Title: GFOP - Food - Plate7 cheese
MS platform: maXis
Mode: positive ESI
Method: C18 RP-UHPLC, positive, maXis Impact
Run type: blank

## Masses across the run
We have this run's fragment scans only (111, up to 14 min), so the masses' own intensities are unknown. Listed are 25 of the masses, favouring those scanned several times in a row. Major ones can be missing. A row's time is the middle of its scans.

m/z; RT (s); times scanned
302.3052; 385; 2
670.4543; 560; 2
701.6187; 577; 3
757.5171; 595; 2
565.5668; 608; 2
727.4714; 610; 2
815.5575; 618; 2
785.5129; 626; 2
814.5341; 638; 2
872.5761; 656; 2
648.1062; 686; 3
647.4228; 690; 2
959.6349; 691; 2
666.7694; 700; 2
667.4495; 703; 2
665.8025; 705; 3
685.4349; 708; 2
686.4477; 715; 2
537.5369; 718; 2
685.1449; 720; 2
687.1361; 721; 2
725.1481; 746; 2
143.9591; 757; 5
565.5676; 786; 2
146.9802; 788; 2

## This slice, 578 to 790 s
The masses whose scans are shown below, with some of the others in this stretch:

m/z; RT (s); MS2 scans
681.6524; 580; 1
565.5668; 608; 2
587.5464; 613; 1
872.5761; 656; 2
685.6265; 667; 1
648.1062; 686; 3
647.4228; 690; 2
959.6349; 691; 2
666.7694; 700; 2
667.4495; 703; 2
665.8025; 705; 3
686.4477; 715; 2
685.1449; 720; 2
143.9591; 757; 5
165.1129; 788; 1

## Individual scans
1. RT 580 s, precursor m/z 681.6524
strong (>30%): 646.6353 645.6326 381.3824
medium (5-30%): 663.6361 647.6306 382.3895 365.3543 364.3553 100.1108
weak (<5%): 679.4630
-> Tentatively CCCCCCC(O)CCCCCCCCCCC(=O)NCCCCCCNC(=O)CCCCCCCCCCC(O)CCCCCC or a related isomer (C42H84N2O4, [M+H]+). Confidence 0.51. Likely class: Fatty Acyls.
Assigned peaks: 364.3553 C24H46NO+; 365.3543 C23H45N2O+; 381.3824 C24H49N2O+; 645.6326 C42H81N2O2+ (loss of 2 H2O); 663.6361 C42H83N2O3+ (loss of H2O)

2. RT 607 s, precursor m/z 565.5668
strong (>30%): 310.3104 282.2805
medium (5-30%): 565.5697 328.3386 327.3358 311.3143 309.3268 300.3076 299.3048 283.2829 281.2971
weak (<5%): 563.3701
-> Tentatively N-[2-(hexadecanoylamino)ethyl]octadecanamide, CCCCCCCCCCCCCCCCCC(=O)NCCNC(=O)CCCCCCCCCCCCCCC or a related isomer (C36H72N2O2, [M+H]+). Confidence 0.52. Likely class: Fatty Acyls.
Assigned peaks: 282.2805 C18H36NO+; 299.3048 C18H39N2O+; 309.3268 C20H41N2+; 310.3104 C20H40NO+; 327.3358 C20H43N2O+; 565.5697 precursor
Possible structures for C36H72N2O2 [M+H]+ (probability): N-[2-(hexadecanoylamino)ethyl]octadecanamide, CCCCCCCCCCCCCCCCCC(=O)NCCNC(=O)CCCCCCCCCCCCCCC, p=0.43; other, p=0.57

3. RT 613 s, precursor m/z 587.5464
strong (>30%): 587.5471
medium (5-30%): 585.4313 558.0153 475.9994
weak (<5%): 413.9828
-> Elutes with scan 2, and the two masses fit one molecule, C36H72N2O2, as [M+H]+ there and [M+Na]+ here. So this ion is probably C36H72N2NaO2+.

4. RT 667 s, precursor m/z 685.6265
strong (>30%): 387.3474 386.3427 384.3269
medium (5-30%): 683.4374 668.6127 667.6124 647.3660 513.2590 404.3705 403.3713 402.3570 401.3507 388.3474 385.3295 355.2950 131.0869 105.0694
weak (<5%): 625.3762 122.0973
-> Best ion formula, uncertain: C44H81N2O3+. Confidence 0.59.
Assigned peaks: 105.0694 C8H9+; 122.0973 C8H12N+; 355.2950 C20H39N2O3+; 384.3269 C26H42NO+; 386.3427 C26H44NO+; 401.3507 C26H45N2O+; 667.6124 C44H79N2O2+ (loss of H2O)
Possible structures for C44H80N2O3 [M+H]+ (probability): CCCCCCCCCCCCCCCCCC(=O)NCc1cccc(CNC(=O)CCCCCCCCCCC(O)CCCCCC)c1, p=0.26; other, p=0.74

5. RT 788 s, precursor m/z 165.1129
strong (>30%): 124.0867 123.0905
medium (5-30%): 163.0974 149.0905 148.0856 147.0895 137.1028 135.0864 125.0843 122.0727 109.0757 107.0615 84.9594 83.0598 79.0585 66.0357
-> Best ion formula, uncertain: C8H13N4+. This ion alone may not settle the call. Confidence 0.77.
Assigned peaks: 83.0598 C4H7N2+ (loss of C4H6N2); 109.0757 C6H9N2+ (loss of C2H4N2); 124.0867 C6H10N3+ (loss of C2H3N)

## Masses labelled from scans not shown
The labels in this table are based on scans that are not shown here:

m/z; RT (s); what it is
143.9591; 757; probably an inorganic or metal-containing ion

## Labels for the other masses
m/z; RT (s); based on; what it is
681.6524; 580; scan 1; tentatively CCCCCCC(O)CCCCCCCCCCC(=O)NCCCCCCNC(=O)CCCCCCCCCCC(O)CCCCCC or an isomer, C42H84N2O4 [M+H]+, usually a lab contaminant
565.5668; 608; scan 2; tentatively N-[2-(hexadecanoylamino)ethyl]octadecanamide or an isomer, C36H72N2O2 [M+H]+, usually a lab contaminant
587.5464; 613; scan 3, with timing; probably [M+Na]+ of the molecule that gives 565.5668 (tentatively N-[2-(hexadecanoylamino)ethyl]octadecanamide or an isomer), usually a lab contaminant
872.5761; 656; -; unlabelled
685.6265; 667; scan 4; tentatively C44H81N2O3+
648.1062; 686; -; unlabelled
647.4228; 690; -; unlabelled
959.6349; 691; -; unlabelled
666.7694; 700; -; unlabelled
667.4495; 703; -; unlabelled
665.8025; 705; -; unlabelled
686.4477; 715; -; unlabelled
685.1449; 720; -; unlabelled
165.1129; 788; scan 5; tentatively C8H13N4+

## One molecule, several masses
- At 608 s, 2 masses probably come from one molecule, tentatively N-[2-(hexadecanoylamino)ethyl]octadecanamide or an isomer (C36H72N2O2), usually a lab contaminant: 565.5668 [M+H]+ and 587.5464 [M+Na]+.